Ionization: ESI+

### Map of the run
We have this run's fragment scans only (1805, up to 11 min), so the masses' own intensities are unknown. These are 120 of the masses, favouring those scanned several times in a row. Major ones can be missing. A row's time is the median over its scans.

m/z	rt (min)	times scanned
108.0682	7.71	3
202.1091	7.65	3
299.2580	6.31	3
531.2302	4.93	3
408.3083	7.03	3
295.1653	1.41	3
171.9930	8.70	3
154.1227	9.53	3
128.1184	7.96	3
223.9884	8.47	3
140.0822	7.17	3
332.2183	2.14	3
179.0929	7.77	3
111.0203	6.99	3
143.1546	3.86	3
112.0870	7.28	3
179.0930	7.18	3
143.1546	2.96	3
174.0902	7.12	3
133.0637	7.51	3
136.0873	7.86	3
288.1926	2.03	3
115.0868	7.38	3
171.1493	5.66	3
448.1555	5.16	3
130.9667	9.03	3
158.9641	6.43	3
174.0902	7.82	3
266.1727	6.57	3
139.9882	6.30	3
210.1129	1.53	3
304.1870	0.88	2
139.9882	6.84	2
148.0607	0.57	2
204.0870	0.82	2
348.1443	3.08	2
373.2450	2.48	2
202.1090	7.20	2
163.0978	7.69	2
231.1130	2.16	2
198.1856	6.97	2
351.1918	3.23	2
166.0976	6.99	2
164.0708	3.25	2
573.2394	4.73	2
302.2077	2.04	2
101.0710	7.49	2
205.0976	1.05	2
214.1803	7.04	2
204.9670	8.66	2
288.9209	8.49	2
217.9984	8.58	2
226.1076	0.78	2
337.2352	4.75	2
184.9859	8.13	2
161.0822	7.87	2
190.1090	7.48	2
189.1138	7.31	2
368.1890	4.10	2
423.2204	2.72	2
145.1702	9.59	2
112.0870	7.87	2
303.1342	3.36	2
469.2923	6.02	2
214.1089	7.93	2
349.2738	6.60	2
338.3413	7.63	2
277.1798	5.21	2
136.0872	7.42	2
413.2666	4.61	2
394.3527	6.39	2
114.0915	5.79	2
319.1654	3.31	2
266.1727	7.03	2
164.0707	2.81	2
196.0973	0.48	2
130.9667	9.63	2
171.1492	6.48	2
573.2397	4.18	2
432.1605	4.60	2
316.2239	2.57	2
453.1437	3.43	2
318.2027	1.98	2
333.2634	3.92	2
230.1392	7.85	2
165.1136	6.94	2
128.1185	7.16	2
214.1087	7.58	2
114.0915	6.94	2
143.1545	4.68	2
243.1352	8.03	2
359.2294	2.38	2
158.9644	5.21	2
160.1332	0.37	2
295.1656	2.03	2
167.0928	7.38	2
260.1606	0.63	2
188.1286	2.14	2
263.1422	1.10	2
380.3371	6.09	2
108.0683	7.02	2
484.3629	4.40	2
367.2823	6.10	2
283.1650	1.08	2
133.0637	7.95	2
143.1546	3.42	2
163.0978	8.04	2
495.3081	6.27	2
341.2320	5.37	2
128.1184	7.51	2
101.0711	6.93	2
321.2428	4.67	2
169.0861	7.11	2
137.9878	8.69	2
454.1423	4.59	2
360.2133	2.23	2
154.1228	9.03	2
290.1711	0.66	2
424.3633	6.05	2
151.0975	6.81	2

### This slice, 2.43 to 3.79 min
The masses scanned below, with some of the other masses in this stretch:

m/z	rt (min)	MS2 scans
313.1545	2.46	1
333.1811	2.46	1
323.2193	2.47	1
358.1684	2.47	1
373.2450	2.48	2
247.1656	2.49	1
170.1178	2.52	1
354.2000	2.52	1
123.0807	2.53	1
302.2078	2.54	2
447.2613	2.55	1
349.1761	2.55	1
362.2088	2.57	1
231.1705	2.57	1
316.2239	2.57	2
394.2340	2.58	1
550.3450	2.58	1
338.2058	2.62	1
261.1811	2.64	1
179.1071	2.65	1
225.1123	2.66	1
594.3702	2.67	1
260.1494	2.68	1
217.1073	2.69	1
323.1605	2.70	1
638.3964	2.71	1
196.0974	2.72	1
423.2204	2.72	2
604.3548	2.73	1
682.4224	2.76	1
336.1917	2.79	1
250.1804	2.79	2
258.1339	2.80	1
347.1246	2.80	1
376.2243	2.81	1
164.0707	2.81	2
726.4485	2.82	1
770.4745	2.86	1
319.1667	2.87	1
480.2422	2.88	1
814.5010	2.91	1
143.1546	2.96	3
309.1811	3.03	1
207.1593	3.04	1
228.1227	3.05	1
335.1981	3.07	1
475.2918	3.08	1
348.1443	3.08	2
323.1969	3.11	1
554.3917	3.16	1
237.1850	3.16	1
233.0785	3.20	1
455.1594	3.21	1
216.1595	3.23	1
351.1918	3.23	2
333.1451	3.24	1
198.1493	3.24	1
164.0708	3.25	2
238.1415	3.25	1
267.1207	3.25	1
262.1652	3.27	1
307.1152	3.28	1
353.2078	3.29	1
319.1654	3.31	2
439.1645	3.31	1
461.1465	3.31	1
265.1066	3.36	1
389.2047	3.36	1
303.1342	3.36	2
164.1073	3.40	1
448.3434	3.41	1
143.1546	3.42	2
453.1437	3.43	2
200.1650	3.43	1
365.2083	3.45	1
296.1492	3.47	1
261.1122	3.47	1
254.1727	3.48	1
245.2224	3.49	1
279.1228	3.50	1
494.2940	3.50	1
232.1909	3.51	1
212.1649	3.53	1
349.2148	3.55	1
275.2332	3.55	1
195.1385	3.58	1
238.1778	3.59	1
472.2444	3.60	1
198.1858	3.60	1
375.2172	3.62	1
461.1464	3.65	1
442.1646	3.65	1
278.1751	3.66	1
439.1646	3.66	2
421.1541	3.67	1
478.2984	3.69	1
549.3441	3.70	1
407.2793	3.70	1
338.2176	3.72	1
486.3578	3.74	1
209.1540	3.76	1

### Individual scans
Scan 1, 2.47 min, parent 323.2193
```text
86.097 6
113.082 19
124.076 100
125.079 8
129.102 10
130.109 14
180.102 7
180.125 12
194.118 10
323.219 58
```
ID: Tentative formulas, best first: C15H27N6O2+ 0.77. If right, neutral C15H26N6O2, [M+H]+. Under C15H27N6O2+: assigned ions: 194.118 C11H16NO2+, 180.125 C8H14N5+, 180.102 C10H14NO2+, 129.102 C6H13N2O+, 124.076 C7H10NO+, 113.082 C4H9N4+, 86.097 C5H12N+. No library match.

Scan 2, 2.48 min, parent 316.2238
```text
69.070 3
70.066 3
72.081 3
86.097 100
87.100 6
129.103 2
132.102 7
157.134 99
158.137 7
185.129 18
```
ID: Ion C15H30N3O4+, likely [M+H]+ of C15H29N3O4; structure open.
Assigned peaks:
  86.097 C5H12N+
  132.102 C6H14NO2+ loss of C9H16N2O2
  157.134 C8H17N2O+ loss of C7H13NO3
  185.129 C9H17N2O2+ loss of C6H13NO2
Structure candidates for C15H29N3O4 [M+H]+, most likely first:
  Ala-Ile-Ile, CCC(C)C(NC(=O)C(NC(=O)C(C)N)C(C)CC)C(=O)O: 0.08
  Ala-Ile-Leu, CCC(C)C(NC(=O)C(C)N)C(=O)NC(CC(C)C)C(=O)O: 0.06
  Ala-Leu-Ile, CCC(C)C(NC(=O)C(CC(C)C)NC(=O)C(C)N)C(=O)O: 0.05
  Ala-Leu-Leu, CC(C)CC(NC(=O)C(CC(C)C)NC(=O)C(C)N)C(=O)O: 0.03
  something else: 0.78

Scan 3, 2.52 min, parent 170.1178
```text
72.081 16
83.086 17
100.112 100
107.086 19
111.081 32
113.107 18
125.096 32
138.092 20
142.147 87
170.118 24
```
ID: Ion formula C9H16NO2+; adduct and structure open.
Assigned peaks:
  72.081 C4H10N+ loss of C5H6O2
  83.086 C6H11+ loss of C3H5NO2
  100.112 C6H14N+ loss of C3H2O2
  107.086 C8H11+ loss of CH5NO2
  111.081 C7H11O+ loss of C2H5NO
  125.096 C8H13O+ loss of CH3NO
  138.092 C8H12NO+ loss of CH4O
  170.118 C9H16NO2+ precursor

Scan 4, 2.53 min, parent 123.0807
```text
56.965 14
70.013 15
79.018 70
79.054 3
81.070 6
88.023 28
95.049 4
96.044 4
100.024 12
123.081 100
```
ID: Ion formula C8H11O+; adduct and structure open. Possibly formed in the source.
Assigned peaks:
  79.018 C5H3O+ loss of C3H8
  79.054 C6H7+ loss of C2H4O
  81.070 C6H9+ loss of C2H2O
  95.049 C6H7O+ loss of C2H4
  123.081 C8H11O+ precursor

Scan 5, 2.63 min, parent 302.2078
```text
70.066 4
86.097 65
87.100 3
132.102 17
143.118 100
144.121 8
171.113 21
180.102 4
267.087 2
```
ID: Level 3: related to the [M+H]+ ion of ValylIsoleucine, CCC(C)C(NC(=O)C(N)C(C)C)C(=O)O, with +C3H5NO (+71.0371 Da). So [M+H]+ of C14H27N3O4. The scaffold is a hypothesis.
Assigned peaks:
  70.066 C4H8N+
  86.097 C5H12N+
  132.102 C6H14NO2+ loss of C8H14N2O2
  143.118 C7H15N2O+ loss of C7H13NO3

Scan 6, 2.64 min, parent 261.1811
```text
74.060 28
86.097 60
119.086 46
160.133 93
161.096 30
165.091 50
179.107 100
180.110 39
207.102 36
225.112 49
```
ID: Ion formula C12H25N2O4+; adduct and structure open. Class: Carboxylic acids and derivatives. A better scan would help confirm this.
Assigned peaks:
  74.060 C3H8NO+ loss of C9H17NO3
  86.097 C5H12N+ loss of C7H13NO4
  119.086 C9H11+
  160.133 C8H18NO2+ loss of C4H7NO2
  161.096 C11H13O+
  165.091 C10H13O2+
  179.107 C11H15O2+

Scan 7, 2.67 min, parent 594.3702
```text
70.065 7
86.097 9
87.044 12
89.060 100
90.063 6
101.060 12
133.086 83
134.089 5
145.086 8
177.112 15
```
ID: Ion C25H56NO14+, likely [M+NH4]+ of C25H52O14; structure open. Class: Glycerolipids.
Assigned peaks:
  87.044 C4H7O2+
  89.060 C4H9O2+
  101.060 C5H9O2+
  133.086 C6H13O3+
  145.086 C7H13O3+
  177.112 C8H17O4+
Structure candidates for C25H52O14 [M+NH4]+, most likely first:
  OCCOCCOCCOCCOCCOCCOCC(O)COCCOCCOCCOCCOCCO (in silico): 0.07
  OCCOCCOCCOCCOCCOCCOCCOCCOCCOCCOCCOCC(O)CO (in silico): 0.05
  COC(O)COCCOCCOCCOCCOCCOCCOCCOCCOCCOCCOCCO: 0.04
  OCCOCCOCCOCCOCCOCCOCCOCC(O)COCCOCCOCCOCCO (in silico): 0.03
  something else: 0.81

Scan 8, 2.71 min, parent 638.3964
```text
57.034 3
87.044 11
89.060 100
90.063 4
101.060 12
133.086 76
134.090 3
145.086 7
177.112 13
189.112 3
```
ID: Ion C27H60NO15+, likely [M+NH4]+ of C27H56O15; structure open. Class: Glycerolipids.
Assigned peaks:
  87.044 C4H7O2+
  89.060 C4H9O2+
  101.060 C5H9O2+
  133.086 C6H13O3+
  145.086 C7H13O3+
  177.112 C8H17O4+
Structure candidates for C27H56O15 [M+NH4]+, most likely first:
  OCCOCCOCCOCCOCCOCCOCCOCCOCCOCCOCCOCOCCOCCO: 0.11
  OCCOCCOCCOCCOCCOCCOCC(O)COCCOCCOCCOCCOCCOCCO (in silico): 0.10
  something else: 0.79

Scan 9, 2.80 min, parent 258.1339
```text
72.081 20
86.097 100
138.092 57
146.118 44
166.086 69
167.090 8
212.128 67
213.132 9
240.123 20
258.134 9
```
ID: Ion C12H20NO5+, likely [M+H]+ of C12H19NO5; structure open. Class: Carboxylic acids and derivatives.
Assigned peaks:
  72.081 C4H10N+ loss of C8H10O5
  86.097 C5H12N+ loss of C7H8O5
  138.092 C8H12NO+ loss of C4H8O4
  146.118 C7H16NO2+ loss of C5H4O3
  166.086 C9H12NO2+ loss of C3H8O3
  212.128 C11H18NO3+ loss of CH2O2
  240.123 C12H18NO4+ loss of H2O
  258.134 C12H20NO5+ precursor
Structure candidates for C12H19NO5 [M+H]+, most likely first:
  CCC(C)C(NC(=O)CC=CCC(=O)O)C(=O)O (in silico): 0.19
  something else: 0.81

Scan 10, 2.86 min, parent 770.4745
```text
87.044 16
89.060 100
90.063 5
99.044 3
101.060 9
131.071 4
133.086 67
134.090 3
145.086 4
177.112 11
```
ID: Ion C33H72NO18+, likely [M+NH4]+ of C33H68O18; structure open.
Assigned peaks:
  87.044 C4H7O2+
  89.060 C4H9O2+
  101.060 C5H9O2+
  131.071 C6H11O3+
  133.086 C6H13O3+
  177.112 C8H17O4+
Structure candidates for C33H68O18 [M+NH4]+, most likely first:
  OCCOCCOCCOCCOCCOCC(COCCOCCOCCOCCOCCO)OCCOCCOCCOCCOCCO: 0.13
  something else: 0.87

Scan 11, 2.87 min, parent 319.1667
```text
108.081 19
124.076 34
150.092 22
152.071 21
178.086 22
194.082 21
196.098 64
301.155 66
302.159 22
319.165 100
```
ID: Ion formula C17H23N2O4+; adduct and structure open.
Assigned peaks:
  108.081 C7H10N+
  124.076 C7H10NO+ loss of C10H13NO3
  150.092 C9H12NO+ loss of C8H11NO3
  152.071 C8H10NO2+ loss of C9H13NO2
  178.086 C10H12NO2+ loss of C7H11NO2
  194.082 C10H12NO3+ loss of C7H11NO
  196.098 C10H14NO3+ loss of C7H9NO
  301.155 C17H21N2O3+ loss of H2O
  319.165 C17H23N2O4+ precursor

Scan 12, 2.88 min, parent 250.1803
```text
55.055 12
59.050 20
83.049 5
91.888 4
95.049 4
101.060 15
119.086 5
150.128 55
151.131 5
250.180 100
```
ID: Ion formula C15H24NO2+; adduct and structure open.
Assigned peaks:
  55.055 C4H7+ loss of C11H17NO2
  59.050 C3H7O+ loss of C12H17NO
  83.049 C5H7O+ loss of C10H17NO
  95.049 C6H7O+ loss of C9H17NO
  101.060 C5H9O2+ loss of C10H15N
  119.086 C9H11+ loss of C6H13NO2
  150.128 C10H16N+ loss of C5H8O2
  250.180 C15H24NO2+ precursor

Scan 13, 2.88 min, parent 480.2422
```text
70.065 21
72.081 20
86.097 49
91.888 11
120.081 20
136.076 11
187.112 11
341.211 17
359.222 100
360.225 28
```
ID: Low-mass fragments fit 136.076 C8H10NO+, 120.081 C8H10N+, 86.097 C5H12N+, 72.081 C4H10N+, 70.065 C4H8N+. No confident formula. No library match.

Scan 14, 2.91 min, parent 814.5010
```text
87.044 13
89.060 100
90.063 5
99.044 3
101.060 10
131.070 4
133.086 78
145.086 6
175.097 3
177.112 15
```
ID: Ion C35H76NO19+, likely [M+NH4]+ of C35H72O19; structure open.
Assigned peaks:
  87.044 C4H7O2+
  89.060 C4H9O2+
  101.060 C5H9O2+
  131.070 C6H11O3+
  133.086 C6H13O3+
  145.086 C7H13O3+
  177.112 C8H17O4+
Structure candidates for C35H72O19 [M+NH4]+, most likely first:
  OCCOCCOCCOCCOCCOCCOCCOCCOCCOCCOCCOCCOCCOCCOCCOCCOCC(O)CO (in silico): 0.08
  OCCOCCOCCOCCOCC(COCCOCCOCCO)(COCCOCCOCCOCCO)COCCOCCOCCOCCO: 0.05
  something else: 0.87

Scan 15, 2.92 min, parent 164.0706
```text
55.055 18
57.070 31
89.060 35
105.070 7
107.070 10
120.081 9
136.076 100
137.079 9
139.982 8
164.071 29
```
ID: Ion formula C9H10NO2+; adduct and structure open.
Assigned peaks:
  55.055 C4H7+ loss of C5H3NO2
  105.070 C8H9+ loss of CHNO2
  120.081 C8H10N+ loss of CO2
  136.076 C8H10NO+ loss of CO
  164.071 C9H10NO2+ precursor

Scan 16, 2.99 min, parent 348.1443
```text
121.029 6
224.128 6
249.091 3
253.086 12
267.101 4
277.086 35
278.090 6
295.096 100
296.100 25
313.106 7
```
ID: Ion C18H22NO6+, likely [M+NH4]+ of C18H18O6; structure open.
Assigned peaks:
  121.029 C7H5O2+
  224.128 C12H18NO3+ loss of C6H4O3
  253.086 C16H13O3+
  277.086 C18H13O3+
  295.096 C18H15O4+ loss of 2 H2O + NH3
  313.106 C18H17O5+ loss of H2O + NH3
Structure candidates for C18H18O6 [M+NH4]+, most likely first:
  O=C(O)CCc1ccc(Oc2cc(CCC(=O)O)ccc2O)cc1: 0.09
  O=C(O)CCc1ccc(O)c(-c2cc(CCC(=O)O)ccc2O)c1: 0.08
  O=C(O)CC(c1cccc(O)c1)C(CC(=O)O)c1cccc(O)c1 (in silico): 0.03
  something else: 0.80

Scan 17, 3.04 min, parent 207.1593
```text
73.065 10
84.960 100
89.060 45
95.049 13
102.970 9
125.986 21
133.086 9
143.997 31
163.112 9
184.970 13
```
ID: Ion formula C10H23O4+; adduct and structure open. Much of the strong signal is not assigned to this ion.

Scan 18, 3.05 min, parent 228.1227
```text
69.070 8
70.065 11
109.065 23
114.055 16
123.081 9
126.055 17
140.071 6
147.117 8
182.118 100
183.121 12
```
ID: Ion C11H18NO4+, likely [M+H]+ of C11H17NO4; structure open. Class: Carboxylic acids and derivatives.
Assigned peaks:
  69.070 C5H9+ loss of C6H9NO4
  70.065 C4H8N+ loss of C7H10O4
  109.065 C7H9O+ loss of C4H9NO3
  114.055 C5H8NO2+ loss of C6H10O2
  123.081 C8H11O+ loss of C3H7NO3
  126.055 C6H8NO2+ loss of C5H10O2
  140.071 C7H10NO2+ loss of C4H8O2
  182.118 C10H16NO2+ loss of CH2O2
Structure candidates for C11H17NO4 [M+H]+, most likely first:
  CCC(C)C(C(=O)O)N1C(=O)CC(C)C1=O: 0.20
  something else: 0.80

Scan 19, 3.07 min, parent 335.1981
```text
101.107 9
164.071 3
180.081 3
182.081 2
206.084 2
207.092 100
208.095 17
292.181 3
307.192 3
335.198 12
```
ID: Ion C19H23N6+, likely [M+H]+ of C19H22N6; structure open. Class: Benzene and substituted derivatives.
Assigned peaks:
  101.107 C5H13N2+
  207.092 C14H11N2+ loss of C5H12N4
  335.198 C19H23N6+ precursor
Structure candidates for C19H22N6 [M+H]+, most likely first:
  CCCCC(N)=NCc1ccc(-c2ccccc2-c2nn[nH]n2)cc1: 0.29
  CN1CCN(Cc2ccc(-c3ccccc3-c3nn[nH]n3)cc2)CC1: 0.17
  something else: 0.54

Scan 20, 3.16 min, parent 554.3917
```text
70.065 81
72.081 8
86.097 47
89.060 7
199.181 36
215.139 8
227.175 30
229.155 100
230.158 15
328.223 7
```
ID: Ion C28H52N5O6+, likely [M+H]+ of C28H51N5O6; structure open. Class: Polypeptides.
Assigned peaks:
  70.065 C4H8N+
  72.081 C4H10N+
  86.097 C5H12N+
  199.181 C11H23N2O+
  215.139 C10H19N2O3+
  227.175 C12H23N2O2+
  229.155 C11H21N2O3+
  328.223 C16H30N3O4+

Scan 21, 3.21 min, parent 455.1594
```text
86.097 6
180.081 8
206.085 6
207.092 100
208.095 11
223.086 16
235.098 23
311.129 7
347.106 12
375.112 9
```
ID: Ion C22H24ClN6O3+, likely [M+H]+ of C22H23ClN6O3; structure open. Class: Azoles.
Assigned peaks:
  86.097 C5H12N+
  180.081 C13H10N+
  207.092 C14H11N2+
  223.086 C14H11N2O+
  235.098 C14H11N4+
  311.129 C20H15N4+
  347.106 C20H16ClN4+ loss of C2H8N2O3
  375.112 C20H16ClN6+
Structure candidates for C22H23ClN6O3 [M+H]+, most likely first:
  CC(O)CC(O)c1nc(Cl)c(CO)n1Cc1ccc(-c2ccccc2-c2nn[nH]n2)cc1 (in silico): 0.17
  something else: 0.83

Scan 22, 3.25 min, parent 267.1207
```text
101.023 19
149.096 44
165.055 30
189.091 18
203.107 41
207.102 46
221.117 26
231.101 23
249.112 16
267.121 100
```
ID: Ion C12H20NaO5+, likely [M+Na]+ of C12H20O5; structure open. Another ion of the same compound would help confirm this.
Assigned peaks:
  101.023 C4H5O3+ loss of C8H15NaO2
  149.096 C10H13O+
  165.055 C9H9O3+
  189.091 C12H13O2+
  207.102 C12H15O3+
  267.121 C12H20NaO5+ precursor

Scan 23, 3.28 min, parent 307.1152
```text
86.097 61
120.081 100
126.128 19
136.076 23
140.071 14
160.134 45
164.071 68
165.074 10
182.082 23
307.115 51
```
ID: Low-mass fragments fit 160.134 C8H18NO2+, 140.071 C7H10NO2+, 136.076 C8H10NO+, 126.128 C8H16N+, 120.081 C8H10N+, 86.097 C5H12N+. Tentative formulas, best first: C12H23N2O3S2+ 0.13. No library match.

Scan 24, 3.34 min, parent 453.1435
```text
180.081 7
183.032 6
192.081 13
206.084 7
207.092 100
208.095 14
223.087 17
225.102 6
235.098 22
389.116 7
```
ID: Ion C22H22ClN6O3+, likely [M+H]+ of C22H21ClN6O3; structure open.
Assigned peaks:
  180.081 C13H10N+
  183.032 C8H8ClN2O+
  192.081 C14H10N+
  207.092 C14H11N2+
  223.087 C14H11N2O+
  225.102 C14H13N2O+
  235.098 C14H11N4+

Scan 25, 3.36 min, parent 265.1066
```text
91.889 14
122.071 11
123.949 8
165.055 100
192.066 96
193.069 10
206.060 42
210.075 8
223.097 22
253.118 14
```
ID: Best ion formula, uncertain: C14H17O5+. A better scan would help confirm this. Much of the strong signal is not assigned to this ion.

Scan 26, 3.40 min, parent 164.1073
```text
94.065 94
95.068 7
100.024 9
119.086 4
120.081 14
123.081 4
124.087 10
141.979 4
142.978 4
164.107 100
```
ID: Best ion formula, uncertain: C10H14NO+. Possibly formed in the source.
Assigned peaks:
  94.065 C6H8N+ loss of C4H6O
  119.086 C9H11+ loss of CH3NO
  120.081 C8H10N+ loss of C2H4O
  164.107 C10H14NO+ precursor

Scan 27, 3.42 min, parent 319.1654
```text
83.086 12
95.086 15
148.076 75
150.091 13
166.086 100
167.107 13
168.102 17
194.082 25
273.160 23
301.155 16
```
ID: Ion C17H23N2O4+, likely [M+H]+ of C17H22N2O4; structure open.
Assigned peaks:
  83.086 C6H11+
  95.086 C7H11+
  148.076 C9H10NO+ loss of C8H13NO3
  150.091 C9H12NO+ loss of C8H11NO3
  166.086 C9H12NO2+ loss of C8H11NO2
  167.107 C10H15O2+ loss of C7H8N2O2
  168.102 C9H14NO2+ loss of C8H9NO2
  194.082 C10H12NO3+ loss of C7H11NO
  273.160 C16H21N2O2+ loss of CH2O2
  301.155 C17H21N2O3+ loss of H2O

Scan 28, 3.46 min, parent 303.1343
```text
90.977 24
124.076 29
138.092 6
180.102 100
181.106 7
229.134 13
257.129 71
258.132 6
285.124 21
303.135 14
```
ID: Ion formula C16H19N2O4+; adduct and structure open.
Assigned peaks:
  124.076 C7H10NO+ loss of C9H9NO3
  138.092 C8H12NO+ loss of C8H7NO3
  180.102 C10H14NO2+ loss of C6H5NO2
  229.134 C14H17N2O+ loss of C2H2O3
  257.129 C15H17N2O2+ loss of CH2O2
  285.124 C16H17N2O3+ loss of H2O
  303.135 C16H19N2O4+ precursor

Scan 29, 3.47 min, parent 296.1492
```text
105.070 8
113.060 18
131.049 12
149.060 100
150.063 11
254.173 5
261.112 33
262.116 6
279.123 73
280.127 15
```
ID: Ion C15H22NO5+, likely [M+NH4]+ of C15H18O5; structure open.
Assigned peaks:
  105.070 C8H9+ loss of C7H13NO5
  113.060 C6H9O2+ loss of C9H13NO3
  131.049 C9H7O+ loss of C6H15NO4
  149.060 C9H9O2+ loss of C6H13NO3
  261.112 C15H17O4+ loss of H2O + NH3
  279.123 C15H19O5+ loss of NH3
Structure candidates for C15H18O5 [M+NH4]+, most likely first:
  CC(CC(=O)CC(C)c1ccc(C(=O)O)cc1)C(=O)O (in silico): 0.12
  something else: 0.88

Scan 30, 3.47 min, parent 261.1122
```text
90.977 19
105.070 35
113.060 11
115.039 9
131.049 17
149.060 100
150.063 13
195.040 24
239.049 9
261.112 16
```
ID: Comes out with scan 29, and together they fit one molecule, C15H18O5, as [M+NH4]+ there and [M+H-H2O]+ here. The ion is then C15H17O4+.
Assigned peaks:
  105.070 C8H9+ loss of C7H8O4
  113.060 C6H9O2+ loss of C9H8O2
  115.039 C5H7O3+ loss of C10H10O
  131.049 C9H7O+ loss of C6H10O3
  149.060 C9H9O2+ loss of C6H8O2
  261.112 C15H17O4+ precursor

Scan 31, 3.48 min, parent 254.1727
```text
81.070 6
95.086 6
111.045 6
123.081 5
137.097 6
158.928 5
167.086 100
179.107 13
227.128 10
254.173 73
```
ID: Ion formula C12H25NNaO3+; adduct and structure open. Another ion of the same compound would help confirm this. Much of the strong signal is not assigned to this ion.

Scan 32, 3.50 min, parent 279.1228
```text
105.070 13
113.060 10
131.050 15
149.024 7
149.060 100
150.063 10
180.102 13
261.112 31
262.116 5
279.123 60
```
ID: Appears at about the same time as scan 29, and together they fit one molecule, C15H18O5, as [M+NH4]+ there and [M+H]+ here. That would make the ion C15H19O5+.
Assigned peaks:
  105.070 C8H9+ loss of C7H10O5
  113.060 C6H9O2+ loss of C9H10O3
  131.050 C9H7O+ loss of C6H12O4
  149.024 C8H5O3+ loss of C7H14O2
  149.060 C9H9O2+ loss of C6H10O3
  261.112 C15H17O4+ loss of H2O
  279.123 C15H19O5+ precursor

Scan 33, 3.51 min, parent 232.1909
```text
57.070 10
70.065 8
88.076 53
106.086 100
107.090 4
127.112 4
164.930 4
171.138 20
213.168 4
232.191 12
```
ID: Likely N,N-bis(2-hydroxyethyl)octanamide, CCCCCCCC(=O)N(CCO)CCO (C12H25NO3, [M+H]+). Class: Fatty Acyls.
Assigned peaks:
  57.070 C4H9+ from *CCCC
  70.065 C4H8N+ loss of C8H18O3
  88.076 C4H10NO+ loss of C8H16O2
  106.086 C4H12NO2+ from *N(CCO)CCO
  171.138 C10H19O2+ loss of C2H7NO
  232.191 C12H26NO3+ precursor
Structure candidates for C12H25NO3 [M+H]+, most likely first:
  N,N-bis(2-hydroxyethyl)octanamide, CCCCCCCC(=O)N(CCO)CCO: 0.77
  something else: 0.23

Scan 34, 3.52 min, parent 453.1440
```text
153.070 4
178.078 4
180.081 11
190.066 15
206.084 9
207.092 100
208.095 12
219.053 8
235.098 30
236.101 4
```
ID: Ion formula C22H22ClN6O3+; adduct and structure open.
Assigned peaks:
  153.070 C12H9+
  180.081 C13H10N+
  190.066 C14H8N+
  207.092 C14H11N2+
  219.053 C8H12ClN2O3+
  235.098 C14H11N4+

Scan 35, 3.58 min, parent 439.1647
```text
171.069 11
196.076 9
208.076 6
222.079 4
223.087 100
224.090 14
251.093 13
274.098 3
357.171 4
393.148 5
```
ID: Ion C22H24ClN6O2+, likely [M+H]+ of C22H23ClN6O2; structure open.
Assigned peaks:
  171.069 C8H12ClN2+
  196.076 C13H10NO+
  208.076 C14H10NO+
  223.087 C14H11N2O+
  251.093 C14H11N4O+ loss of C8H13ClN2O

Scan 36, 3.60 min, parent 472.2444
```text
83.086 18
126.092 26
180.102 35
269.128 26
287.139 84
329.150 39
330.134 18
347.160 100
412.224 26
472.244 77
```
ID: Ion C25H34N3O6+, likely [M+H]+ of C25H33N3O6; structure open. Class: Tetrapyrroles and derivatives.
Assigned peaks:
  83.086 C6H11+
  126.092 C7H12NO+
  180.102 C10H14NO2+
  269.128 C16H17N2O2+
  287.139 C16H19N2O3+ loss of C9H15NO3
  329.150 C18H21N2O4+ loss of C7H13NO2
  330.134 C18H20NO5+ loss of C7H14N2O
  347.160 C18H23N2O5+ loss of C7H11NO
  412.224 C23H30N3O4+ loss of C2H4O2
  472.244 C25H34N3O6+ precursor

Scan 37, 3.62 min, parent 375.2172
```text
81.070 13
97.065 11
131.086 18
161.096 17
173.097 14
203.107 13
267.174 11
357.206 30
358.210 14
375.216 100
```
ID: Ion formula C22H31O5+; adduct and structure open.
Assigned peaks:
  81.070 C6H9+
  97.065 C6H9O+
  131.086 C10H11+
  161.096 C11H13O+
  173.097 C12H13O+
  203.107 C13H15O2+ loss of C9H16O3
  267.174 C19H23O+ loss of C3H8O4
  357.206 C22H29O4+ loss of H2O
  375.216 C22H31O5+ precursor

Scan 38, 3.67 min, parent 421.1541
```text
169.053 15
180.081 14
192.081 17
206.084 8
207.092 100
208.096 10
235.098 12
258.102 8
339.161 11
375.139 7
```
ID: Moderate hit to Losartan Carboxaldehyde, CCCCc1nc(Cl)c(C=O)n1Cc1ccc(-c2ccccc2-c2nn[nH]n2)cc1; C22H21ClN6O as [M+H]+. The formula is firmer than the structure. (Azoles).
Assigned peaks:
  169.053 C8H10ClN2+
  180.081 C13H10N+
  192.081 C14H10N+
  207.092 C14H11N2+
  235.098 C14H11N4+ loss of C8H11ClN2O
  258.102 C17H12N3+ loss of C5H10ClN3O
  339.161 C22H19N4+ loss of H3ClN2O

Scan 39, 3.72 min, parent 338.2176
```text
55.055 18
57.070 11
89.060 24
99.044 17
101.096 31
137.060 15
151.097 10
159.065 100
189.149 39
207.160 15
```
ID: Ion C15H32NO7+, likely [M+NH4]+ of C15H28O7; structure open.
Assigned peaks:
  55.055 C4H7+
  57.070 C4H9+
  89.060 C4H9O2+
  99.044 C5H7O2+
  101.096 C6H13O+
  137.060 C8H9O2+
  151.097 C6H15O4+ loss of C9H17NO3
  159.065 C7H11O4+
  189.149 C10H21O3+ loss of C5H11NO4
  207.160 C10H23O4+ loss of C5H9NO3
Structure candidates for C15H28O7 [M+NH4]+, most likely first:
  CCCCOCCOCCOCCOC(=O)CCCC(=O)O (in silico): 0.07
  CCCCOCCOCCOCCOC(=O)C(C)OC(C)=O (in silico): 0.04
  something else: 0.89

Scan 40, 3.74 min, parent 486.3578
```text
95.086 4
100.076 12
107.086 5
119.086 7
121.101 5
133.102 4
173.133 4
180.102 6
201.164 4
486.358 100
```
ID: Best ion formula, uncertain: C30H48NO4+.
Assigned peaks:
  95.086 C7H11+
  100.076 C5H10NO+
  107.086 C8H11+
  119.086 C9H11+
  121.101 C9H13+
  133.102 C10H13+
  173.133 C13H17+
  180.102 C10H14NO2+
  201.164 C15H21+
  486.358 C30H48NO4+ precursor

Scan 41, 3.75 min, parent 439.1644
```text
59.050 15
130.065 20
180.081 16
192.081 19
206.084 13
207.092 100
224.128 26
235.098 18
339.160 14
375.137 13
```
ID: Ion C22H24ClN6O2+, likely [M+H]+ of C22H23ClN6O2; structure open. Class: Azoles.
Assigned peaks:
  59.050 C3H7O+
  130.065 C9H8N+
  180.081 C13H10N+
  192.081 C14H10N+
  206.084 C14H10N2+•
  207.092 C14H11N2+
  235.098 C14H11N4+
  339.160 C22H19N4+
Structure candidates for C22H23ClN6O2 [M+H]+, most likely first:
  CC(O)CCc1nc(Cl)c(CO)n1Cc1ccc(-c2ccccc2-c2nn[nH]n2)cc1: 0.15
  CCCC(O)c1nc(Cl)c(CO)n1Cc1ccc(-c2ccccc2-c2nn[nH]n2)cc1: 0.11
  something else: 0.74

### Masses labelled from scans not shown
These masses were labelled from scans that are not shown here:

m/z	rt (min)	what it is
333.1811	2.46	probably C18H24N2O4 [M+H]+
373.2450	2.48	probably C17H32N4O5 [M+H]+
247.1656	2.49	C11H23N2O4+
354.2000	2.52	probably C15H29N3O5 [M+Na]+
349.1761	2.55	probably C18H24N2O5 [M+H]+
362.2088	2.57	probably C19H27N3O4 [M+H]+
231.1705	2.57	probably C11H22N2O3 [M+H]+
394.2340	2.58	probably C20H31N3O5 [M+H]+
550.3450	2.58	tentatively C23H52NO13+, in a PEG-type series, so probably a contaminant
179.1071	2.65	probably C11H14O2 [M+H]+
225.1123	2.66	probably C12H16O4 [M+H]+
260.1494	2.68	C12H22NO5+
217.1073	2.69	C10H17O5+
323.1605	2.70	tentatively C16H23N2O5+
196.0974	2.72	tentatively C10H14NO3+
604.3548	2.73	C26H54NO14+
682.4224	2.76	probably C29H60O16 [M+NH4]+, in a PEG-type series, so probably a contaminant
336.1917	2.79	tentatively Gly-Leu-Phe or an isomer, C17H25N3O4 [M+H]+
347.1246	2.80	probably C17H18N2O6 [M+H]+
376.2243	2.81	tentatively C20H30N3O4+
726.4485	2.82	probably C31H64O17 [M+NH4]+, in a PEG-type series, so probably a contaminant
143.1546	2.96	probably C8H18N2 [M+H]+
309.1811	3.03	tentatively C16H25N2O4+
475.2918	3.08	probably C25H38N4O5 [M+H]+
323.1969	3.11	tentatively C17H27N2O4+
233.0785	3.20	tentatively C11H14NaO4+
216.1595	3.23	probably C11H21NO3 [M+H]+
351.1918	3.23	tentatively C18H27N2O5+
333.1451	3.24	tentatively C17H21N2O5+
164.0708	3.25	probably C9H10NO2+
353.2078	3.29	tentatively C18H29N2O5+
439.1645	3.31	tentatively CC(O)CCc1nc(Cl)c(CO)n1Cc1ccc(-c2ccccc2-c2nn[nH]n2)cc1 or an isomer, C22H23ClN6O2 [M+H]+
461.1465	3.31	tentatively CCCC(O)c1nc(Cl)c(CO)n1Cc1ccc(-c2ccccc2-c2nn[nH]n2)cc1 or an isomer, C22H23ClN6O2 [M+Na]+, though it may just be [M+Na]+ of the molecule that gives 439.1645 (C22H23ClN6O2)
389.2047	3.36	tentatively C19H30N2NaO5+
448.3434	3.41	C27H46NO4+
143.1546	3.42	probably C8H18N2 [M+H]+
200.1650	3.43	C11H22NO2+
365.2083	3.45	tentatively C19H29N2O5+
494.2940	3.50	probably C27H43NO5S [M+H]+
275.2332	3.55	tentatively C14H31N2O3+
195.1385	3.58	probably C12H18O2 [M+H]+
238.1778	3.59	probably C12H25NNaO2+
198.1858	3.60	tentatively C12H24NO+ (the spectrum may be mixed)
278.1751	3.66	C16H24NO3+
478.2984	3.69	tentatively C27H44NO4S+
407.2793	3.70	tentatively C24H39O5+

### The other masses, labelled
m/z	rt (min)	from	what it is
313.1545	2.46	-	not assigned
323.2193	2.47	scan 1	not assigned
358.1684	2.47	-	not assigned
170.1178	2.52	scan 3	C9H16NO2+
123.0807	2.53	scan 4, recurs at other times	C8H11O+ (perhaps background, or a peak's tail)
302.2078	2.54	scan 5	probably C14H27N3O4 [M+H]+
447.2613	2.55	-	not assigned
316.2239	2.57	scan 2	probably C15H29N3O4 [M+H]+
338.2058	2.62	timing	probably [M+Na]+ of the molecule that gives 316.2239 (C15H29N3O4)
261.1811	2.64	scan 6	probably C12H25N2O4+
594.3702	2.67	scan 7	probably C25H52O14 [M+NH4]+, in a PEG-type series, so probably a contaminant
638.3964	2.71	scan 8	probably C27H56O15 [M+NH4]+, in a PEG-type series, so probably a contaminant
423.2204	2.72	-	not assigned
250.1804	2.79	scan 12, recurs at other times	C15H24NO2+ (perhaps background, or a peak's tail)
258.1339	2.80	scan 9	probably C12H19NO5 [M+H]+
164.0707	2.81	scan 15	C9H10NO2+
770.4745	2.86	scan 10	probably C33H68O18 [M+NH4]+, in a PEG-type series, so probably a contaminant
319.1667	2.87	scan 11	C17H23N2O4+
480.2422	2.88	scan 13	not assigned
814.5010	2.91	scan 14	probably C35H72O19 [M+NH4]+, in a PEG-type series, so probably a contaminant
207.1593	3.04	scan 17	probably C10H23O4+ (the spectrum may be mixed)
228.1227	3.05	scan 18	probably C11H17NO4 [M+H]+
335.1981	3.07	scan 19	probably C19H22N6 [M+H]+
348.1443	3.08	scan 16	probably C18H18O6 [M+NH4]+
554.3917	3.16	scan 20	probably C28H51N5O6 [M+H]+
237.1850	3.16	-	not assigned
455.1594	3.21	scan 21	probably C22H23ClN6O3 [M+H]+
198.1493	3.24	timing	probably [M+H-H2O]+ of the molecule that gives 216.1595 (C11H21NO3)
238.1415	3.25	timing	probably [M+Na]+ of the molecule that gives 216.1595 (C11H21NO3)
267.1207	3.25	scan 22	probably C12H20O5 [M+Na]+
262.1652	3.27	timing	probably [M+NH4]+ of the molecule that gives 267.1207 (C12H20O5)
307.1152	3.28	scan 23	not assigned
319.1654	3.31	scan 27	probably C17H22N2O4 [M+H]+
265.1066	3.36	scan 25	tentatively C14H17O5+ (the spectrum may be mixed)
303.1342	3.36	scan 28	C16H19N2O4+
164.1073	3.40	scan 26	tentatively C10H14NO+
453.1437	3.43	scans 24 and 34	probably C22H21ClN6O3 [M+H]+
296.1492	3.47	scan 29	probably C15H18O5 [M+NH4]+
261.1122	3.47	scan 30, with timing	probably [M+H-H2O]+ of the molecule that gives 296.1492 (C15H18O5)
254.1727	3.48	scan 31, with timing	probably [M+Na]+ of the molecule that gives 232.1909 (likely N,N-bis(2-hydroxyethyl)octanamide), usually a lab contaminant
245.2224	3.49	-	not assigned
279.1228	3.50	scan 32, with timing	probably [M+H]+ of the molecule that gives 296.1492 (C15H18O5)
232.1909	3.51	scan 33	likely N,N-bis(2-hydroxyethyl)octanamide, C12H25NO3 [M+H]+, usually a lab contaminant
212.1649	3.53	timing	probably [M+NH4]+ of the molecule that gives 195.1385 (C12H18O2)
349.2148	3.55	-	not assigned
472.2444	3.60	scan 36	probably C25H33N3O6 [M+H]+
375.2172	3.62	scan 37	C22H31O5+
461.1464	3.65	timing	probably [M+Na]+ of the molecule that gives 439.1646 (C22H23ClN6O2)
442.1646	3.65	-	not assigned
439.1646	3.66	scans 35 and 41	probably C22H23ClN6O2 [M+H]+
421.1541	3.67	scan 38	tentatively Losartan Carboxaldehyde or an isomer, C22H21ClN6O [M+H]+
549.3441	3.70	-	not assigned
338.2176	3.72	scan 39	probably C15H28O7 [M+NH4]+
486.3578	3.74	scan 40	tentatively C30H48NO4+
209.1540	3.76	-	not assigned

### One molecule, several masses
- At 2.57 min, 2 masses probably come from one molecule, C15H29N3O4: 316.2239 [M+H]+ and 338.2058 [M+Na]+.
- At 3.23 min, 3 masses probably come from one molecule, C11H21NO3: 216.1595 [M+H]+, 238.1415 [M+Na]+ and 198.1493 [M+H-H2O]+.
- At 3.25 min, 2 masses probably come from one molecule, C12H20O5: 267.1207 [M+Na]+ and 262.1652 [M+NH4]+.
- At 3.47 min, 3 masses probably come from one molecule, C15H18O5: 296.1492 [M+NH4]+, 279.1228 [M+H]+ and 261.1122 [M+H-H2O]+.
- At 3.51 min, 2 masses probably come from one molecule, likely N,N-bis(2-hydroxyethyl)octanamide (C12H25NO3), usually a lab contaminant: 232.1909 [M+H]+ and 254.1727 [M+Na]+.
- At 3.58 min, 2 masses probably come from one molecule, C12H18O2: 195.1385 [M+H]+ and 212.1649 [M+NH4]+.
- At 3.66 min, 2 masses probably come from one molecule, C22H23ClN6O2: 439.1646 [M+H]+ and 461.1464 [M+Na]+.